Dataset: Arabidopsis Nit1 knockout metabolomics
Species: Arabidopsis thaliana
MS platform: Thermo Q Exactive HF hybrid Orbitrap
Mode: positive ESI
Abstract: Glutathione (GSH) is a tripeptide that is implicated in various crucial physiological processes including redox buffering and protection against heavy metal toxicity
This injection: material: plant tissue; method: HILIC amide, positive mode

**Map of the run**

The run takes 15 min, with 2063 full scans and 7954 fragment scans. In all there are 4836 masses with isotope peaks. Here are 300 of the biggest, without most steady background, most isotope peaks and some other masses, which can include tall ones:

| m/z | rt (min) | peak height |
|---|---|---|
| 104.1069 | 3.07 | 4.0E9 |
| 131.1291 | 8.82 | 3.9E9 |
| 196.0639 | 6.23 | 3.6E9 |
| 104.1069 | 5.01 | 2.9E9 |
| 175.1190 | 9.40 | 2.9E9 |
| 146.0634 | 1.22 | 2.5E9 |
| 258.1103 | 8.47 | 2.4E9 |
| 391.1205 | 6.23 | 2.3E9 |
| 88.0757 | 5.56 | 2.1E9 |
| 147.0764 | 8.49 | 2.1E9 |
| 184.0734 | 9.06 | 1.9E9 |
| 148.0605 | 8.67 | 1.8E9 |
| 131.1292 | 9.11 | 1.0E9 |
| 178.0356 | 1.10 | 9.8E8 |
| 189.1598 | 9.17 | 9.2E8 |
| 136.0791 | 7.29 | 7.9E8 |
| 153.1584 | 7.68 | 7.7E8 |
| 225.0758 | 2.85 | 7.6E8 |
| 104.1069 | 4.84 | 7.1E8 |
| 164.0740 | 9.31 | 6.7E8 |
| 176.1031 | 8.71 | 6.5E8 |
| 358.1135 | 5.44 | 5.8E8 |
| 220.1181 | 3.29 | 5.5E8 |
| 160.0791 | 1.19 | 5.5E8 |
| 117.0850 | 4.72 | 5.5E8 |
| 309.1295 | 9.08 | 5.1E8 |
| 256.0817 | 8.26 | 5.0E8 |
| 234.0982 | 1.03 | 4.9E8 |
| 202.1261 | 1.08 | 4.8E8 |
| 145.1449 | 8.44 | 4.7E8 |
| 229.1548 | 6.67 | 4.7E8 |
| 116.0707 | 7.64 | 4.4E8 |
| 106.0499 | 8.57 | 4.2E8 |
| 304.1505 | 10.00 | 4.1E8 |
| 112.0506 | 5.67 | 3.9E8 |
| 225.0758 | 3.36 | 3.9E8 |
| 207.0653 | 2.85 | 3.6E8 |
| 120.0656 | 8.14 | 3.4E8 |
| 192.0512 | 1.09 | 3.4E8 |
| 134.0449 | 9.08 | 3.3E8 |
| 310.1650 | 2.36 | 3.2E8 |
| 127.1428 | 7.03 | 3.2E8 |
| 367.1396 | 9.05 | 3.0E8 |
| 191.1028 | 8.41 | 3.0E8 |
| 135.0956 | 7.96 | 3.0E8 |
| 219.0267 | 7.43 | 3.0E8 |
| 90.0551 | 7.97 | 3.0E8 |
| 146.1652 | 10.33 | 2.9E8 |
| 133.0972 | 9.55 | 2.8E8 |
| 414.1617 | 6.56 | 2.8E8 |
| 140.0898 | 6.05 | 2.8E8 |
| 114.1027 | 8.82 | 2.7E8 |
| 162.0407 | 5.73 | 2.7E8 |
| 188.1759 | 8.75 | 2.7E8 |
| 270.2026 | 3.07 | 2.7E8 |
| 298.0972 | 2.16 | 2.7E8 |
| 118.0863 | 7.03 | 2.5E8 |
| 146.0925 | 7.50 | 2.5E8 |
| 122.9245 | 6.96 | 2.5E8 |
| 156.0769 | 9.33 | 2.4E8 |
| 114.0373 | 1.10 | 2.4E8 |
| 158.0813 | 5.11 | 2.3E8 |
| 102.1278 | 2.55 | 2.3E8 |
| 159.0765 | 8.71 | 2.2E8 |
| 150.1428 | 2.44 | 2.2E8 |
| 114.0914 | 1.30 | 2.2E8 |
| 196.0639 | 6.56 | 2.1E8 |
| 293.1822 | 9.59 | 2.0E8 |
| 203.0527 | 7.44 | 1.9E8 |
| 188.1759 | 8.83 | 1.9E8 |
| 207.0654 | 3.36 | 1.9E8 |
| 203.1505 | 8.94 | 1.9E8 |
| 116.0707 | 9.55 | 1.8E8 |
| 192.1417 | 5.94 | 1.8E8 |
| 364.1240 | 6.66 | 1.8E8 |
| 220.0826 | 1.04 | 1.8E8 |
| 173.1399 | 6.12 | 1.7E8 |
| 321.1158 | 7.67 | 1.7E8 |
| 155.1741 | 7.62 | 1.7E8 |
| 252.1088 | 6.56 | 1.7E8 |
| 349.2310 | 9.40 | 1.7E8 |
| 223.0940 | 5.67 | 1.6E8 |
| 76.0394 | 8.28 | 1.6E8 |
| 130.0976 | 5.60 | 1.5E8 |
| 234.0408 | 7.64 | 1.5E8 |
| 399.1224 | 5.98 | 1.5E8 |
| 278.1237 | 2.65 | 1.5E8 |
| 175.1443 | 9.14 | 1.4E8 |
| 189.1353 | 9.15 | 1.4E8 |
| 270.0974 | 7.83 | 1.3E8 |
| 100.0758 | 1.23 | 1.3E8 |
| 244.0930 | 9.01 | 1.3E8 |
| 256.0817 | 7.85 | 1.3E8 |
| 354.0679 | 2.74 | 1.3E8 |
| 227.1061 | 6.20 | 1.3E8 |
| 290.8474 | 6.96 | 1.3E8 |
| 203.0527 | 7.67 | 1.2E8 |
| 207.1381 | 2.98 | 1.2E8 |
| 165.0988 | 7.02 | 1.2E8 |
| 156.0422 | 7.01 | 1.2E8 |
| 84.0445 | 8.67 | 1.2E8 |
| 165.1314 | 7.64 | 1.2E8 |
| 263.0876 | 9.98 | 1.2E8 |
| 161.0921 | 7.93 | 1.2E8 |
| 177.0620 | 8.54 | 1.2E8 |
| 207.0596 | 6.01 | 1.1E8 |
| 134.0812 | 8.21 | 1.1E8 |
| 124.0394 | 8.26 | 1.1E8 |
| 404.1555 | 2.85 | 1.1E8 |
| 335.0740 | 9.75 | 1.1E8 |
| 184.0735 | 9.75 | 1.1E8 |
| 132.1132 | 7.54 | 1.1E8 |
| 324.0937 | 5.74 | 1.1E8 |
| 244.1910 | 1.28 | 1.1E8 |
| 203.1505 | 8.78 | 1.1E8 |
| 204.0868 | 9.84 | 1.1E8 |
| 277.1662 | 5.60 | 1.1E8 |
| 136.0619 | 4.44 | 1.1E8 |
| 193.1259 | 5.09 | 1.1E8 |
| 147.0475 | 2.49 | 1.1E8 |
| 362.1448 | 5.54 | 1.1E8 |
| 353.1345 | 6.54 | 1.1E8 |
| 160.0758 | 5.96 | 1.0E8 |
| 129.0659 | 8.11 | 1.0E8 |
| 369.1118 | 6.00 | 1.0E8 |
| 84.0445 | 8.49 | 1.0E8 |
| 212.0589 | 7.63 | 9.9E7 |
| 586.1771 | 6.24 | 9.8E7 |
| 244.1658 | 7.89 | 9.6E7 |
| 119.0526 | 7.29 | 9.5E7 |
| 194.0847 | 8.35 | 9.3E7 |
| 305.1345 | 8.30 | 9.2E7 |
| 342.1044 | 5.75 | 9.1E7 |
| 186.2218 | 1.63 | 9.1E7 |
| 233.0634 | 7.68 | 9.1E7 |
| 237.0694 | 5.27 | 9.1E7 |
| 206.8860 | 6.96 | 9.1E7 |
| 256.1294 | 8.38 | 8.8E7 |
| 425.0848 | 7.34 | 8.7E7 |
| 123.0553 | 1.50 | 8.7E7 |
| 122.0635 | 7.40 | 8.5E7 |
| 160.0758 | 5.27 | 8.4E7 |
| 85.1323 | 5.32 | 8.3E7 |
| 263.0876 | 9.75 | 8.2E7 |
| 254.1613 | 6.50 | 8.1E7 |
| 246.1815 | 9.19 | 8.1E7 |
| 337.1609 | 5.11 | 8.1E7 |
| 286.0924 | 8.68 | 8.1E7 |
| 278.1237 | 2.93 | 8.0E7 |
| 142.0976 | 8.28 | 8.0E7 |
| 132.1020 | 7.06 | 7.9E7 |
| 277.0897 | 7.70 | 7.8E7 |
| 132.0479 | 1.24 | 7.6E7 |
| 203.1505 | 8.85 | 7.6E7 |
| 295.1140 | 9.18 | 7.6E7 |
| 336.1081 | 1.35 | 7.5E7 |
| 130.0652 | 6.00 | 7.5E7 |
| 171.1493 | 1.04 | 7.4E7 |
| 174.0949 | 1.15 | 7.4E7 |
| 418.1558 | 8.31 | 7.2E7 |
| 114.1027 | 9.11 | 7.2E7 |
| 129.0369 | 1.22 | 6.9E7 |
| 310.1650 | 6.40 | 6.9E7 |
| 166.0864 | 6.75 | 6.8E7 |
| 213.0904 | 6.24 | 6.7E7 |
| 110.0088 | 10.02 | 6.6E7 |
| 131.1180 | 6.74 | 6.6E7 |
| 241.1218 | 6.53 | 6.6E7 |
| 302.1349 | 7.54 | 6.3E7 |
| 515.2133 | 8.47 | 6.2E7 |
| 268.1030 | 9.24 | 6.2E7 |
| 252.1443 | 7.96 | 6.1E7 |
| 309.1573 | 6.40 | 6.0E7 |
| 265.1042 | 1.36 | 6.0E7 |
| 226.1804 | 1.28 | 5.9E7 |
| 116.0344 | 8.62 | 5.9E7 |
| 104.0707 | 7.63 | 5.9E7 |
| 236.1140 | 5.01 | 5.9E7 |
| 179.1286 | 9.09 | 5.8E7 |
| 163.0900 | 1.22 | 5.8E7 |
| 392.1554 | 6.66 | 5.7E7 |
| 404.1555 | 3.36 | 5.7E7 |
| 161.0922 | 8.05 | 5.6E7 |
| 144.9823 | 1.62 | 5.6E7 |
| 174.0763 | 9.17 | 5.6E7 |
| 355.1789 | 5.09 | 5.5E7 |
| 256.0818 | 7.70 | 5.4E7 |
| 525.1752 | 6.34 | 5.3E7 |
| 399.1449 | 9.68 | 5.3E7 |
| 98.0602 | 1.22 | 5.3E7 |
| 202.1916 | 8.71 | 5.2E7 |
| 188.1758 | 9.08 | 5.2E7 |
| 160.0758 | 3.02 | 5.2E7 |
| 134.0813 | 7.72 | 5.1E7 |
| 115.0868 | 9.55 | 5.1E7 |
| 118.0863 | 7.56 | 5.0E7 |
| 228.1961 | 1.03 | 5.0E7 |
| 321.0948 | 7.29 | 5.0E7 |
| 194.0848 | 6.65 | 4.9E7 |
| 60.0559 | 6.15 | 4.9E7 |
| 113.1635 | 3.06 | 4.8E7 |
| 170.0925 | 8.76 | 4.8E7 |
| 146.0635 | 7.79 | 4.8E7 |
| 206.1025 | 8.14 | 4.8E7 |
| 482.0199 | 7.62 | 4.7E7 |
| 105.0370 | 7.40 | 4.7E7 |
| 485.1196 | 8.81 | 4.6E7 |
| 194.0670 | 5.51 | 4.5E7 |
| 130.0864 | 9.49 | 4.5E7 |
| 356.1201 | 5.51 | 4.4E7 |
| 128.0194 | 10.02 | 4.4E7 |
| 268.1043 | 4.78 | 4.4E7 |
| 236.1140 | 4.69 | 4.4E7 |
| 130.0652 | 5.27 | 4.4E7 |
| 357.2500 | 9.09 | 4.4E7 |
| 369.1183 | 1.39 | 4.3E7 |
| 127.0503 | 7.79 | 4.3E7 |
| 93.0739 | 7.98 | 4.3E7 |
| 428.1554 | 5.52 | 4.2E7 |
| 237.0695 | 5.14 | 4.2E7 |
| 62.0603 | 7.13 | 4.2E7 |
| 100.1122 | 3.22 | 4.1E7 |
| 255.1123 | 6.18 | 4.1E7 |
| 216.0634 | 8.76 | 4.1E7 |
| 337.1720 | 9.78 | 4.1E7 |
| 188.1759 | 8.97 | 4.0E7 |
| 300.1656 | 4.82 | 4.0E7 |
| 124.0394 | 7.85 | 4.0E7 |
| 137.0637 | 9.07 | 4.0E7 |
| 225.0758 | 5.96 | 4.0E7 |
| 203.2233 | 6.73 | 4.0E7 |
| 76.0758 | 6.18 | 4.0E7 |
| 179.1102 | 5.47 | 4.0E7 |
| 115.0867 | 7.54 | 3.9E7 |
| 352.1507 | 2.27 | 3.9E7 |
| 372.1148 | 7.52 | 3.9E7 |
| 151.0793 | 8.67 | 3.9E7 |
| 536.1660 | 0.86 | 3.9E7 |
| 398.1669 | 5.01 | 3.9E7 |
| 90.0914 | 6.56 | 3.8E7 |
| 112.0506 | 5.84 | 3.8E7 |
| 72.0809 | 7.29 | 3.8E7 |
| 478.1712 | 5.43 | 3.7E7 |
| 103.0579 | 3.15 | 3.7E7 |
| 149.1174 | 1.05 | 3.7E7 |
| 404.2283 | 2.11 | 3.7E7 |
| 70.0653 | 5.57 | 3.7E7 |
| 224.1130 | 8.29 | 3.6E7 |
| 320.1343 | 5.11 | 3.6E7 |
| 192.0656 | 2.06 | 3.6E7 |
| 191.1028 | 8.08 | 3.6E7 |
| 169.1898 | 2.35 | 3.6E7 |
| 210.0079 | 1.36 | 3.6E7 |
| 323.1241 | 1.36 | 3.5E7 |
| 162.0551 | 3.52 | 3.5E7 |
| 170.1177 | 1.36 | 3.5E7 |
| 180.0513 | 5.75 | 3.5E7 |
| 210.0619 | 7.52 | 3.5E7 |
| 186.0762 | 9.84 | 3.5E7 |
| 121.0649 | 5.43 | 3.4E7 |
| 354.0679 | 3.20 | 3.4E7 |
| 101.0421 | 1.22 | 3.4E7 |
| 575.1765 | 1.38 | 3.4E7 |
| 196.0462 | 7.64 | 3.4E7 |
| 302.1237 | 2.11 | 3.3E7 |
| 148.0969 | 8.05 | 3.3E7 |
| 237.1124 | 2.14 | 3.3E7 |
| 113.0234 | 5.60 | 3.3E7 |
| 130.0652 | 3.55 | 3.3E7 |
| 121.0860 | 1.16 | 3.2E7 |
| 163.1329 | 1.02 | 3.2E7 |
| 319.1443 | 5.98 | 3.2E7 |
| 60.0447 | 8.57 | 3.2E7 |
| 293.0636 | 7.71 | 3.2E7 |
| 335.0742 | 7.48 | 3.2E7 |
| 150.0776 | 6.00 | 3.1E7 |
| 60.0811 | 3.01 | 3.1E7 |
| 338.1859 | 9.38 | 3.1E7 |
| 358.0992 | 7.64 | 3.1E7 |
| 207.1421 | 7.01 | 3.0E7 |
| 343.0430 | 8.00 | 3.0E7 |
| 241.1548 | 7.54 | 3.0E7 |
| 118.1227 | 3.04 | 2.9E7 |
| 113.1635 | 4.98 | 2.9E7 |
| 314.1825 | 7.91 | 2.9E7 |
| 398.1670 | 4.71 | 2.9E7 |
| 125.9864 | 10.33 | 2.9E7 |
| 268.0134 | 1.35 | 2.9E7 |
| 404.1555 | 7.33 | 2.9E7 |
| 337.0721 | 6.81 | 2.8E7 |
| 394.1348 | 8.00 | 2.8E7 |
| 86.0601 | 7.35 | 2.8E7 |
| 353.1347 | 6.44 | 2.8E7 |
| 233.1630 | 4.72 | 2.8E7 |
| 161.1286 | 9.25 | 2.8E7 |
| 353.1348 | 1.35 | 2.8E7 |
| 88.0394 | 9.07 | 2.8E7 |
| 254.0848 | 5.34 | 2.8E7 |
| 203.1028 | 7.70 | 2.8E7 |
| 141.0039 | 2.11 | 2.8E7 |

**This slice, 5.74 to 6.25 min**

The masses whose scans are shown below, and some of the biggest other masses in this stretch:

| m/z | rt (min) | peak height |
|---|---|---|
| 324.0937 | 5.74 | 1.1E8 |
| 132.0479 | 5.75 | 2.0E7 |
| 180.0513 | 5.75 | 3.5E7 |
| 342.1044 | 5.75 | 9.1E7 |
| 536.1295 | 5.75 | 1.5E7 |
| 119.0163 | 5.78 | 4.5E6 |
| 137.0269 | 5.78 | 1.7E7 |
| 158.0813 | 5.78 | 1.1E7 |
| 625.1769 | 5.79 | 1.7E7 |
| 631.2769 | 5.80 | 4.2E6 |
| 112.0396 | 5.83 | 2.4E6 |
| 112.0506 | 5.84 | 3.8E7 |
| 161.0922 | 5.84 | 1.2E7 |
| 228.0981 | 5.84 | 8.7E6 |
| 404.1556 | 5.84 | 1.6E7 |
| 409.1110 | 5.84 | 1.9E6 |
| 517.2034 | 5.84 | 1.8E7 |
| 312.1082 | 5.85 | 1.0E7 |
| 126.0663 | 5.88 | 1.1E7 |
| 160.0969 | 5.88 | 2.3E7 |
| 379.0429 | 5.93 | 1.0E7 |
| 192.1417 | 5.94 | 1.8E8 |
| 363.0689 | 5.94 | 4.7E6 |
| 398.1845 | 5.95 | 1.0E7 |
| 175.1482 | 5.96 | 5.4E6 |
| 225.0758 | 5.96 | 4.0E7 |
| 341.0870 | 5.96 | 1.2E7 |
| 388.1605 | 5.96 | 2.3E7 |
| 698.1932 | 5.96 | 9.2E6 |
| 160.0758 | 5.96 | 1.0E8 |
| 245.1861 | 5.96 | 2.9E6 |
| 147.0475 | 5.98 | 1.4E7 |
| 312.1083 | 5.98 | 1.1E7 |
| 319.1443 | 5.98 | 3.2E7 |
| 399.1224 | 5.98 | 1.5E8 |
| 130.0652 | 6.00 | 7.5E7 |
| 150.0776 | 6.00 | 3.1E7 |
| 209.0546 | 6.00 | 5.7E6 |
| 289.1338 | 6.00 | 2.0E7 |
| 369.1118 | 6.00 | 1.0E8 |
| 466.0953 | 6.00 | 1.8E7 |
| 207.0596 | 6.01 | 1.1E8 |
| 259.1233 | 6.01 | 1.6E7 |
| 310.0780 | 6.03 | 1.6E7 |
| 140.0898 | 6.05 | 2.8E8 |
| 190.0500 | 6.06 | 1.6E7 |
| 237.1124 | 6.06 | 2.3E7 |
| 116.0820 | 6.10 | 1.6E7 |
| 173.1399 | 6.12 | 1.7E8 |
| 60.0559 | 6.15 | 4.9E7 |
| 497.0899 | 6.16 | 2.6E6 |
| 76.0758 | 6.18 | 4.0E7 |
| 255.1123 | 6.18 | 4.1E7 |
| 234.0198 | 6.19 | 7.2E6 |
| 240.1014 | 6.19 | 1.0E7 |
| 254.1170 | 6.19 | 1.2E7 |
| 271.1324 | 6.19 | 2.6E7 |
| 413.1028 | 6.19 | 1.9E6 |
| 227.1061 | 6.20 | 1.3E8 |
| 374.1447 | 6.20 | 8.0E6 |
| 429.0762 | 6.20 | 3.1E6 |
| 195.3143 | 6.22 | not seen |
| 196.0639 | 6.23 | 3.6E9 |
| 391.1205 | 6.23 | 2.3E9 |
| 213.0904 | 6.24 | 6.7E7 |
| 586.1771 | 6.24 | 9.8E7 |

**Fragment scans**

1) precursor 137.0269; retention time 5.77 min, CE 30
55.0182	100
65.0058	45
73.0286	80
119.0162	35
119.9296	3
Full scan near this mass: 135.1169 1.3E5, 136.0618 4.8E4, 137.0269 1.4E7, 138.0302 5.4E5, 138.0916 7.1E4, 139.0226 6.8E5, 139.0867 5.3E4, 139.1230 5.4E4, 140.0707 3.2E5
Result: Likely 3-methylsulfinylpropanoic acid, C[S+]([O-])CCC(=O)O (C4H8O3S, [M+H]+). (p = 0.72). Class: Sulfoxides.
Peak assignments: 119.0162 C4H7O2S+ (loss of H2O) | 73.0286 C3H5O2+ (loss of CH4OS) | 65.0058 CH5OS+ (loss of C3H4O2) | 55.0182 C3H3O+
Candidates for C4H8O3S [M+H]+, with the chance of each: 3-methylsulfinylpropanoic acid, C[S+]([O-])CCC(=O)O 0.72 | something else 0.28

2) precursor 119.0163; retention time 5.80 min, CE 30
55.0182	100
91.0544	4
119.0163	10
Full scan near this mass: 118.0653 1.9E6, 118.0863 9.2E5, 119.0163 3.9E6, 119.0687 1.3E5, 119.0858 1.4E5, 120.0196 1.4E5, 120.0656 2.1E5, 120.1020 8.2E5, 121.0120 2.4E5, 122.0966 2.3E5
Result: Comes out with scan 1, and the two masses fit one molecule, C4H8O3S, as [M+H]+ there and [M+H-H2O]+ here. That would make the ion C4H7O2S+.
Peak assignments: 119.0163 precursor | 55.0182 C3H3O+ (loss of CH4OS)
Candidates for C4H6O2S [M+H]+, with the chance of each: methylsulfanyl prop-2-enoate, C=CC(=O)OSC 0.27 | sulfanylmethyl prop-2-enoate, C=CC(=O)OCS 0.11 | something else 0.62

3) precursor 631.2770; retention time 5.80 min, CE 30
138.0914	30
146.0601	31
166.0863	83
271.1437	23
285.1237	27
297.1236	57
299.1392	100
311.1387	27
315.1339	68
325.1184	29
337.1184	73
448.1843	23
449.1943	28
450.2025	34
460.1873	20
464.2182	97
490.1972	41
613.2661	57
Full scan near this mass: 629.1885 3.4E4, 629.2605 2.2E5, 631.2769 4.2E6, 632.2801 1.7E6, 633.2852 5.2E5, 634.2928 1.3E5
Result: Tentatively Brassica napus non-fluorescent chlorophyll catabolite 3, C=CC1=C(C)C(Cc2[nH]c(C3c4[nH]c(Cc5[nH]c(C=O)c(C)c5CCO)c(C)c4C(=O)C3C(=O)O)c(CCC(=O)O)c2C)NC1=O or a related isomer (C34H38N4O8, [M+H]+). (p = 0.51).
Peak assignments: 613.2661 C34H37N4O7+ (loss of H2O) | 490.1972 C27H28N3O6+ | 464.2182 C26H30N3O5+ | 460.1873 C26H26N3O5+ | 450.2025 C25H28N3O5+ | 449.1943 C25H27N3O5+• | 448.1843 C22H28N2O8+• | 337.1184 C19H17N2O4+ | 325.1184 C18H17N2O4+ | 315.1339 C17H19N2O4+ | 311.1387 C18H19N2O3+ | 299.1392 C17H19N2O3+ | 297.1236 C17H17N2O3+ | 285.1237 C16H17N2O3+ | 271.1437 C16H19N2O2+ | 166.0863 C9H12NO2+ | 146.0601 C9H8NO+ | 138.0914 C8H12NO+
Candidates for C34H38N4O8 [M+H]+, with the chance of each: Brassica napus non-fluorescent chlorophyll catabolite 3, C=CC1=C(C)C(Cc2[nH]c(C3c4[nH]c(Cc5[nH]c(C=O)c(C)c5CCO)c(C)c4C(=O)C3C(=O)O)c(CCC(=O)O)c2C)NC1=O 0.42 | something else 0.58

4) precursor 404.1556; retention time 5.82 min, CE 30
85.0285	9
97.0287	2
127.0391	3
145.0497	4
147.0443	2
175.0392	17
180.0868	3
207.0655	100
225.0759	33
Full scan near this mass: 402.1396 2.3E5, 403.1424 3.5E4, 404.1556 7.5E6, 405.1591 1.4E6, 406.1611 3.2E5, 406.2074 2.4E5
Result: Tentatively Sinapic acid O-glucoside, COc1cc(C=CC(=O)O)cc(OC)c1OC1OC(CO)C(O)C(O)C1O or a related isomer (C17H22O10, [M+NH4]+). (p = 0.52).
Peak assignments: 225.0759 C11H13O5+ | 207.0655 C11H11O4+ | 175.0392 C10H7O3+ | 145.0497 C6H9O4+ | 85.0285 C4H5O2+
Candidates for C17H22O10 [M+NH4]+, with the chance of each: Sinapic acid O-glucoside, COc1cc(C=CC(=O)O)cc(OC)c1OC1OC(CO)C(O)C(O)C1O 0.26 | Sinapoylhexoside, COc1cc(C=CC(=O)OC2OC(CO)C(O)C(O)C2O)cc(OC)c1O 0.26 | something else 0.48

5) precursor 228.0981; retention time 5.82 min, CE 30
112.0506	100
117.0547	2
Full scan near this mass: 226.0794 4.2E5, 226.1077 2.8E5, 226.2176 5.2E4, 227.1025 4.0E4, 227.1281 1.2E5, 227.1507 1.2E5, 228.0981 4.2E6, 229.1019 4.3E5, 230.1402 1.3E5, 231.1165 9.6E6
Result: Likely Deoxycytidine, N=c1ccn(C2CC(O)C(CO)O2)c(O)n1 (C9H13N3O4, [M+H]+). (p = 0.78).
Peak assignments: 112.0506 C4H6N3O+ from *n1ccc(=N)nc1O
Candidates for C9H13N3O4 [M+H]+, with the chance of each: Deoxycytidine, N=c1ccn(C2CC(O)C(CO)O2)c(O)n1 0.78 | something else 0.22

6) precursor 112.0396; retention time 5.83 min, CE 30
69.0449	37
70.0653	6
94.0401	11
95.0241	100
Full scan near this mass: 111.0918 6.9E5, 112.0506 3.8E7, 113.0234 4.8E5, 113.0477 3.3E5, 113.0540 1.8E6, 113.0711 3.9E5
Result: Ion formula probably C5H6NO2+. The spectrum may be mixed.

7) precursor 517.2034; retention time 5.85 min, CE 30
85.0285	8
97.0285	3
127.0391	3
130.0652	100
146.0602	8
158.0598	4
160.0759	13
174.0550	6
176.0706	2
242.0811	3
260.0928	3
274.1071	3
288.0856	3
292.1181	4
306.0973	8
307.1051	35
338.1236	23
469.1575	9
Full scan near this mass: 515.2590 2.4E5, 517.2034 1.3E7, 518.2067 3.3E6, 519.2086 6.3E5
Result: Tentatively O=C(O)Cc1cn(C2OC(CO)C(O)C(O)C2OC2OC(CO)C(O)C(O)C2O)c2ccccc12 or a related isomer (C22H29NO12, [M+NH4]+). (p = 0.68).
Peak assignments: 338.1236 C16H20NO7+ | 307.1051 C15H17NO6+• | 306.0973 C15H16NO6+ | 292.1181 C15H18NO5+ | 174.0550 C10H8NO2+ | 160.0759 C10H10NO+ | 146.0602 C9H8NO+ | 130.0652 C9H8N+ | 85.0285 C4H5O2+

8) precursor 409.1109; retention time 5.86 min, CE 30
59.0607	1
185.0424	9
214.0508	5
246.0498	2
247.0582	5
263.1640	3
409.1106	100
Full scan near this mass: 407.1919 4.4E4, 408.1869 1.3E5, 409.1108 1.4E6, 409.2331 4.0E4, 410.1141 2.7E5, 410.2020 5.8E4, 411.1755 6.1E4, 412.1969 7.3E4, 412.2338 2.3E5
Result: Elutes with scan 4, and the two masses fit one molecule, C17H22O10, as [M+NH4]+ there and [M+Na]+ here. Tentatively Sinapic acid O-glucoside, COc1cc(C=CC(=O)O)cc(OC)c1OC1OC(CO)C(O)C(O)C1O or a related isomer (C17H22O10, [M+Na]+). (p = 0.52). Class: Organooxygen compounds.
Peak assignments: 409.1106 precursor | 247.0582 C11H12NaO5+ | 246.0498 C11H11NaO5+• | 185.0424 C6H10NaO5+
Candidates for C17H22O10 [M+Na]+, with the chance of each: Sinapic acid O-glucoside, COc1cc(C=CC(=O)O)cc(OC)c1OC1OC(CO)C(O)C(O)C1O 0.29 | something else 0.71

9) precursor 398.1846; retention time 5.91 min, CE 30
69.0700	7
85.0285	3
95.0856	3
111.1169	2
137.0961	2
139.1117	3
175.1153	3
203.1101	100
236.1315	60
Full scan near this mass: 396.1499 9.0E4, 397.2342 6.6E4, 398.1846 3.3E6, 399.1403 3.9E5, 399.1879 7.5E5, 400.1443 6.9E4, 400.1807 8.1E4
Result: Likely formula C16H31NO8S ([M+H]+, ion C16H32NO8S+). (p = 0.83).
Peak assignments: 236.1315 C10H22NO3S+ | 203.1101 C10H19O2S+ | 69.0700 C5H9+

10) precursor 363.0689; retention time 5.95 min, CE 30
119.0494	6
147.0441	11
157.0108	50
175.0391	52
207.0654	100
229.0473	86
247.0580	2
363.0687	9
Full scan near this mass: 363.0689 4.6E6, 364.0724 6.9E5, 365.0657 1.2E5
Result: Likely Sinapoyl malate, COc1cc(C=CC(=O)OC(CC(=O)O)C(=O)O)cc(OC)c1O (C15H16O9, [M+Na]+). (p = 0.83). Class: Cinnamic acids and derivatives.
Peak assignments: 363.0687 precursor | 229.0473 C11H10NaO4+ | 207.0654 C11H11O4+ from *C(=O)C=Cc1cc(OC)c(O)c(OC)c1 | 175.0391 C10H7O3+ | 157.0108 C4H6NaO5+ | 147.0441 C9H7O2+ coumaroyl acylium | 119.0494 C8H7O+
Candidates for C15H16O9 [M+Na]+, with the chance of each: Sinapoyl malate, COc1cc(C=CC(=O)OC(CC(=O)O)C(=O)O)cc(OC)c1O 0.83 | something else 0.17

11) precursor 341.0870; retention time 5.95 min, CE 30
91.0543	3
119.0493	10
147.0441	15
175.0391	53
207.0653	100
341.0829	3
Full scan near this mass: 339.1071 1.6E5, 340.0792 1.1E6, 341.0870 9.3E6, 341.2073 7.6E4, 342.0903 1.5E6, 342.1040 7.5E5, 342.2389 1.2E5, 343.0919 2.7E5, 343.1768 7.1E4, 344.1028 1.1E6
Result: Elutes with scan 10, and the two masses fit one molecule, C15H16O9, as [M+Na]+ there and [M+H]+ here. Level 3: C15H16O9 | [M+H]+ | Sinapoyl malate or isomer | COc1cc(C=CC(=O)OC(CC(=O)O)C(=O)O)cc(OC)c1O.
Peak assignments: 341.0829 precursor | 207.0653 C11H11O4+ | 175.0391 C10H7O3+ | 147.0441 C9H7O2+ | 119.0493 C8H7O+ | 91.0543 C7H7+

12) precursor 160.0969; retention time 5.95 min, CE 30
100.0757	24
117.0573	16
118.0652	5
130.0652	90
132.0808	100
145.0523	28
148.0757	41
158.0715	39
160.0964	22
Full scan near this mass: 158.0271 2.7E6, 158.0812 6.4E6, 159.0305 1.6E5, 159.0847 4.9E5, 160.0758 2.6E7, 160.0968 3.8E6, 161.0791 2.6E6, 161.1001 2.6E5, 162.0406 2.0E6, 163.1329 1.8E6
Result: Ion formula C7H14NO3+; adduct and structure open. This scan alone may not settle the call. The spectrum may be mixed.

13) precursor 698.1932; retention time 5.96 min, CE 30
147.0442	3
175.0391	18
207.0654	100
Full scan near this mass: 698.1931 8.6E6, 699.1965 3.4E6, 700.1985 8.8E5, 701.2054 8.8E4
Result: Appears at about the same time as scan 10, and together they fit one molecule, C15H16O9, as [M+Na]+ there and [2M+NH4]+ here. That would make the ion C30H36NO18+.
Peak assignments: 207.0654 C11H11O4+ | 175.0391 C10H7O3+

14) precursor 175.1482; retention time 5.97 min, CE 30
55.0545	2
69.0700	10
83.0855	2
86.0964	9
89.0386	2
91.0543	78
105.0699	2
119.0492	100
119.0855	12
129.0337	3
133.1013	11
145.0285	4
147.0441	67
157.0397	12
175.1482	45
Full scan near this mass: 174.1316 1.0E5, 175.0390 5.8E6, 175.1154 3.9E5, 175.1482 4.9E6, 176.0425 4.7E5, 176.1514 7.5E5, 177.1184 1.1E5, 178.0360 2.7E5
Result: Ion formula C13H19+; adduct and structure open. The spectrum may be mixed.

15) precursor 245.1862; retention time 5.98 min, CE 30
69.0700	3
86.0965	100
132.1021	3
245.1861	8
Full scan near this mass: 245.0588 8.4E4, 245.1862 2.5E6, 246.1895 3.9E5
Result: Likely formula C12H24N2O3 ([M+H]+, ion C12H25N2O3+). (p = 1.00).
Peak assignments: 245.1861 precursor | 86.0965 C5H12N+
Candidates for C12H24N2O3 [M+H]+, with the chance of each: Isoleucylisoleucine, CCC(C)C(N)C(=O)NC(C(=O)O)C(C)CC 0.06 | Leucylleucine, CC(C)CC(N)C(=O)NC(CC(C)C)C(=O)O 0.05 | H-Leu-Ile-OH, CCC(C)C(NC(=O)C(N)CC(C)C)C(=O)O 0.05 | H-Ile-Leu-OH, CCC(C)C(N)C(=O)NC(CC(C)C)C(=O)O 0.04 | something else 0.80

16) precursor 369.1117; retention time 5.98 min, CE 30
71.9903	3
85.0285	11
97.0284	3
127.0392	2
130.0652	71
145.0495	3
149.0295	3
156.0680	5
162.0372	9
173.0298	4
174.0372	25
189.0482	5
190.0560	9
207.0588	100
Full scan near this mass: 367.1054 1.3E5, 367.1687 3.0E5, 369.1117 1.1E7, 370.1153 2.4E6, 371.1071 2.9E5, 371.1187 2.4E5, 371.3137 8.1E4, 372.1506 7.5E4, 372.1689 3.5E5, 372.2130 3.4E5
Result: Likely 3-Indolylmethyldesulfoglucosinolate, OCC1OC(SC(Cc2c[nH]c3ccccc23)=NO)C(O)C(O)C1O (C16H20N2O6S, [M+H]+). (p = 0.78).
Peak assignments: 207.0588 C10H11N2OS+ from *SC(Cc1c[nH]c2ccccc12)=NO | 189.0482 C10H9N2S+ | 174.0372 C10H8NS+ | 162.0372 C9H8NS+ | 130.0652 C9H8N+ indolylmethyl (quinolinium) | 85.0285 C4H5O2+
Candidates for C16H20N2O6S [M+H]+, with the chance of each: 3-Indolylmethyldesulfoglucosinolate, OCC1OC(SC(Cc2c[nH]c3ccccc23)=NO)C(O)C(O)C1O 0.78 | something else 0.22

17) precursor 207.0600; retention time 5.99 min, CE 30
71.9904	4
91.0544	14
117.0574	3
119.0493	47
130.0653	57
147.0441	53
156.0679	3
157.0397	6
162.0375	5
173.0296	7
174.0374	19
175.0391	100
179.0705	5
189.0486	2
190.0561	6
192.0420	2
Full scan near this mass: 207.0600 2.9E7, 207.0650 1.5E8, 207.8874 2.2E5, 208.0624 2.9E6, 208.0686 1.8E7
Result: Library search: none. Formula: undetermined. Fragments with one fitting formula: 130.0653 C9H8N+, 91.0544 C7H7+. The spectrum may be mixed.

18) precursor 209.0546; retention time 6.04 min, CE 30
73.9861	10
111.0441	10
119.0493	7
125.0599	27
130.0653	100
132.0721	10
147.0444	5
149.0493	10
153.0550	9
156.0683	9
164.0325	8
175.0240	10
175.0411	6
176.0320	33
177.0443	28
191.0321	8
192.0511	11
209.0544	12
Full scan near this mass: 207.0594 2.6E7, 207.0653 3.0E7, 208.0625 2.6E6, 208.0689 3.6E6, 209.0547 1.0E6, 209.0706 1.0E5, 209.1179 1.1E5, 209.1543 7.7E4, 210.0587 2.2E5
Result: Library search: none. Formula: undetermined. Fragments with one fitting formula: 153.0550 C8H9O3+, 130.0653 C9H8N+, 125.0599 C7H9O2+, 111.0441 C6H7O2+.

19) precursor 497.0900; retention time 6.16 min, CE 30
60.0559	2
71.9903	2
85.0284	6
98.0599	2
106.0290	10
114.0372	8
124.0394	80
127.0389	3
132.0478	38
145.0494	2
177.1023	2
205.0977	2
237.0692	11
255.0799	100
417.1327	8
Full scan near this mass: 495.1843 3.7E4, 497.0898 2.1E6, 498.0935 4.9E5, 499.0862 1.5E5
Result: Likely formula C17H24N2O11S2 ([M+H]+, ion C17H25N2O11S2+). (p = 0.80).
Peak assignments: 417.1327 C17H25N2O8S+ (loss of SO3) | 255.0799 C11H15N2O3S+ | 237.0692 C11H13N2O2S+ | 132.0478 C5H10NOS+ | 124.0394 C6H6NO2+ | 114.0372 C5H8NS+ | 106.0290 C6H4NO+ | 85.0284 C4H5O2+
Candidates for C17H24N2O11S2 [M+H]+, with the chance of each: O=C(OCCCCC(=NOS(=O)(=O)O)SC1OC(CO)C(O)C(O)C1O)c1cccnc1 (in silico) 0.22 | something else 0.78

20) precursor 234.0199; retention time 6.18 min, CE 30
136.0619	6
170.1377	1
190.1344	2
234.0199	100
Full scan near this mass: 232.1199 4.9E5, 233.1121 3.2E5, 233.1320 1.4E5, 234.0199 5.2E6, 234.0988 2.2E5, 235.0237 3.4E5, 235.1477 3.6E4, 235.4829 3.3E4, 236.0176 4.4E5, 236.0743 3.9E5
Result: Ion formula probably C6H13KNO4S+. Another ion of the same compound would help confirm this.

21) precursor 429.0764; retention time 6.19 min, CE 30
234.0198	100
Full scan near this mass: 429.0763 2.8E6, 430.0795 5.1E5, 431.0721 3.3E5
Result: Appears at about the same time as scan 20, and the two masses fit one molecule, C6H13NO4S, as [M+K]+ there and [2M+K]+ here. That would make the ion C12H26KN2O8S2+.
Peak assignments: 234.0198 C6H13KNO4S+

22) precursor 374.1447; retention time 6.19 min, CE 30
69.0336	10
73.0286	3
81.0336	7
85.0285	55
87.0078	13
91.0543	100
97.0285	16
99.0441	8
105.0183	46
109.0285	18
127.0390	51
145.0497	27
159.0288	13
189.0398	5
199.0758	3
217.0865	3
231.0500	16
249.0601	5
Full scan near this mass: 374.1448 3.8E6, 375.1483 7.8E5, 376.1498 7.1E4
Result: Tentatively O=C(O)CC(=O)OCC1OC(OCc2ccccc2)C(O)C(O)C1O or a related isomer (C16H20O9, [M+NH4]+). (p = 0.56).
Peak assignments: 249.0601 C9H13O8+ | 231.0500 C9H11O7+ | 189.0398 C7H9O6+ | 159.0288 C6H7O5+ | 145.0497 C6H9O4+ | 127.0390 C6H7O3+ | 109.0285 C6H5O2+ | 105.0183 C3H5O4+ | 99.0441 C5H7O2+ | 97.0285 C5H5O2+ | 91.0543 C7H7+ | 87.0078 C3H3O3+ | 85.0285 C4H5O2+ | 81.0336 C5H5O+ | 69.0336 C4H5O+

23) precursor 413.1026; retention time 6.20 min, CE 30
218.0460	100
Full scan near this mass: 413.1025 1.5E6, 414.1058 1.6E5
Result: Elutes with scan 20, and the two masses fit one molecule, C6H13NO4S, as [M+K]+ there and [2M+Na]+ here. Tentatively MES, O=S(=O)(O)CCN1CCOCC1 or a related isomer (C6H13NO4S, [2M+Na]+). Another ion of the same compound would help confirm this. (p = 0.66).
Peak assignments: 218.0460 C6H13NNaO4S+

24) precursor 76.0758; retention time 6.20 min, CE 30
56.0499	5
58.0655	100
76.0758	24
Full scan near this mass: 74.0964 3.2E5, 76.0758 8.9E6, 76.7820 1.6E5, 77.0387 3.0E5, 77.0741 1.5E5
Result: Likely N-Methylethanolamine, CNCCO (C3H9NO, [M+H]+). (p = 0.74).
Peak assignments: 76.0758 precursor | 58.0655 C3H8N+ (loss of H2O)
Candidates for C3H9NO [M+H]+, with the chance of each: N-Methylethanolamine, CNCCO 0.74 | Trimethylamine N-oxide, C[N+](C)(C)[O-] 0.04 | something else 0.22

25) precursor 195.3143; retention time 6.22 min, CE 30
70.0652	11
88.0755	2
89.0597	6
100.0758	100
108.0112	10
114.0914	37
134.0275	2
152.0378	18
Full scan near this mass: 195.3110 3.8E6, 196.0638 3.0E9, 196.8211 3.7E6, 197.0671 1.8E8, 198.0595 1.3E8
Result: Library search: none. Formula: undetermined.

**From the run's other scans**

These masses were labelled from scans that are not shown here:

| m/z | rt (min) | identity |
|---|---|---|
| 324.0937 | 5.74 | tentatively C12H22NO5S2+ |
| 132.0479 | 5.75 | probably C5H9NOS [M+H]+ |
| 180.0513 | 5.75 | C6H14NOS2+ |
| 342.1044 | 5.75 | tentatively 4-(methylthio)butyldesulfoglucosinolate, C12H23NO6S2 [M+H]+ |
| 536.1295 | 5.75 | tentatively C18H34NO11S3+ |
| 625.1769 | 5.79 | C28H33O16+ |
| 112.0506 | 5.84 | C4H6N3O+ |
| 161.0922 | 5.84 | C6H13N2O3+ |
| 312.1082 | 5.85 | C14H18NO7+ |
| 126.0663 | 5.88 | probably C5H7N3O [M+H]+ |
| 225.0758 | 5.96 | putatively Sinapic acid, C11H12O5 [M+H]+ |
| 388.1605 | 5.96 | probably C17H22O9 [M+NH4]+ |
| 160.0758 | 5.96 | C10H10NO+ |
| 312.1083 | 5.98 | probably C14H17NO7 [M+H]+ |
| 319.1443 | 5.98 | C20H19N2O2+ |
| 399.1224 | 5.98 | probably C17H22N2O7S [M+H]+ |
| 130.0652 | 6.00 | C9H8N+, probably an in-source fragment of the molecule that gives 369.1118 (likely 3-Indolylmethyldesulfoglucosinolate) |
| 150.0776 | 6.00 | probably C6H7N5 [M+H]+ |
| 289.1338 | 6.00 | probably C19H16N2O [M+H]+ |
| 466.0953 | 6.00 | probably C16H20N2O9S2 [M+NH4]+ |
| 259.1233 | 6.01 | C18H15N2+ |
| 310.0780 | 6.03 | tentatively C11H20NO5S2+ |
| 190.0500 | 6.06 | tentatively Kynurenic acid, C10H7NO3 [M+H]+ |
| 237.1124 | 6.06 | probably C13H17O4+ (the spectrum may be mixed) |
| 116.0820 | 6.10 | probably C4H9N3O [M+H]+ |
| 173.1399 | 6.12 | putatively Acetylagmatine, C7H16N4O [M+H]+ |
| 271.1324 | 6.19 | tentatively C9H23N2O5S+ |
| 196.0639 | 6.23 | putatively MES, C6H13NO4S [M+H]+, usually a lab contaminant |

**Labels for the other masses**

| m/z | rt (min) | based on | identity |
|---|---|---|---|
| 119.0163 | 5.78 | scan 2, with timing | probably [M+H-H2O]+ of the molecule that gives 137.0269 (likely 3-methylsulfinylpropanoic acid) |
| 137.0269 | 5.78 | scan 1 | likely 3-methylsulfinylpropanoic acid, C4H8O3S [M+H]+ |
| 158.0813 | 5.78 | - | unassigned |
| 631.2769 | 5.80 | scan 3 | tentatively Brassica napus non-fluorescent chlorophyll catabolite 3 or an isomer, C34H38N4O8 [M+H]+ |
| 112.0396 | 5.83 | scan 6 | tentatively C5H6NO2+ (the spectrum may be mixed) |
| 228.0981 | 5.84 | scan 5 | likely Deoxycytidine, C9H13N3O4 [M+H]+ |
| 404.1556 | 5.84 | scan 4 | tentatively Sinapic acid O-glucoside or an isomer, C17H22O10 [M+NH4]+ |
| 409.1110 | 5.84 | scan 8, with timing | probably [M+Na]+ of the molecule that gives 404.1556 (tentatively Sinapic acid O-glucoside or an isomer) |
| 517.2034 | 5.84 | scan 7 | tentatively O=C(O)Cc1cn(C2OC(CO)C(O)C(O)C2OC2OC(CO)C(O)C(O)C2O)c2ccccc12 or an isomer, C22H29NO12 [M+NH4]+ |
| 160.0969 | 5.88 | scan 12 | probably C7H14NO3+ (the spectrum may be mixed) |
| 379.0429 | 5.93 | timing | probably [M+K]+ of the molecule that gives 363.0689 (likely Sinapoyl malate) |
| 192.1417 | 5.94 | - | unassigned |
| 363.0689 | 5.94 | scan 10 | likely Sinapoyl malate, C15H16O9 [M+Na]+ |
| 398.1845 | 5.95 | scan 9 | probably C16H31NO8S [M+H]+ |
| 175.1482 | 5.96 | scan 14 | probably C13H19+ (the spectrum may be mixed) |
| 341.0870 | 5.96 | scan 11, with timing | probably [M+H]+ of the molecule that gives 363.0689 (likely Sinapoyl malate) |
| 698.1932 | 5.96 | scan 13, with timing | probably [2M+NH4]+ of the molecule that gives 363.0689 (likely Sinapoyl malate) |
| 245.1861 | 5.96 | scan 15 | probably C12H24N2O3 [M+H]+ |
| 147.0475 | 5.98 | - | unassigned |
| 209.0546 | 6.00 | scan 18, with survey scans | probably an isotope peak of 207.0596 |
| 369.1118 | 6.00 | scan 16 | likely 3-Indolylmethyldesulfoglucosinolate, C16H20N2O6S [M+H]+ |
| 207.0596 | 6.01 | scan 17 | unassigned |
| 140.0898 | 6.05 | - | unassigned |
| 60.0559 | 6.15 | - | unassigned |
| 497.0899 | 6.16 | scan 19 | probably C17H24N2O11S2 [M+H]+ |
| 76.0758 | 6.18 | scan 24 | likely N-Methylethanolamine, C3H9NO [M+H]+ |
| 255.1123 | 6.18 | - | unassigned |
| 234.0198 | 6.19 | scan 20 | tentatively C6H13KNO4S+ |
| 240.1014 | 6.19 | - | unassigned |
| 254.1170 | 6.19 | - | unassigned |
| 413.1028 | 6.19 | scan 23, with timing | probably [2M+Na]+ of the molecule that gives 196.0639 (putatively MES), usually a lab contaminant |
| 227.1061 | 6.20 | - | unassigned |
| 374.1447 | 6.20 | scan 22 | tentatively O=C(O)CC(=O)OCC1OC(OCc2ccccc2)C(O)C(O)C1O or an isomer, C16H20O9 [M+NH4]+ |
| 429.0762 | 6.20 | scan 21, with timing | probably [2M+K]+ of the molecule that gives 196.0639 (putatively MES), usually a lab contaminant |
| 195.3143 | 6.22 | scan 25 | unassigned |
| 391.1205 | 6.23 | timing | probably [2M+H]+ of the molecule that gives 196.0639 (putatively MES), usually a lab contaminant |
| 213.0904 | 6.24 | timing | probably [M+NH4]+ of the molecule that gives 196.0639 (putatively MES), usually a lab contaminant |
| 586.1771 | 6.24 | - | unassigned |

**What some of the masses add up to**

- At 5.78 min, 2 masses probably come from one molecule, likely 3-methylsulfinylpropanoic acid (C4H8O3S): 137.0269 [M+H]+ and 119.0163 [M+H-H2O]+.
- At 5.84 min, 2 masses probably come from one molecule, tentatively Sinapic acid O-glucoside or an isomer (C17H22O10): 404.1556 [M+NH4]+ and 409.1110 [M+Na]+.
- At 5.94 min, 4 masses probably come from one molecule, likely Sinapoyl malate (C15H16O9): 363.0689 [M+Na]+, 341.0870 [M+H]+, 379.0429 [M+K]+ and 698.1932 [2M+NH4]+.
- At 6.00 min, 2 masses probably come from one molecule, likely 3-Indolylmethyldesulfoglucosinolate (C16H20N2O6S): 369.1118 [M+H]+ and 130.0652 fragment.
- At 6.23 min, 5 masses probably come from one molecule, putatively MES (C6H13NO4S), usually a lab contaminant: 196.0639 [M+H]+, 213.0904 [M+NH4]+, 391.1205 [2M+H]+, 413.1028 [2M+Na]+ and 429.0762 [2M+K]+.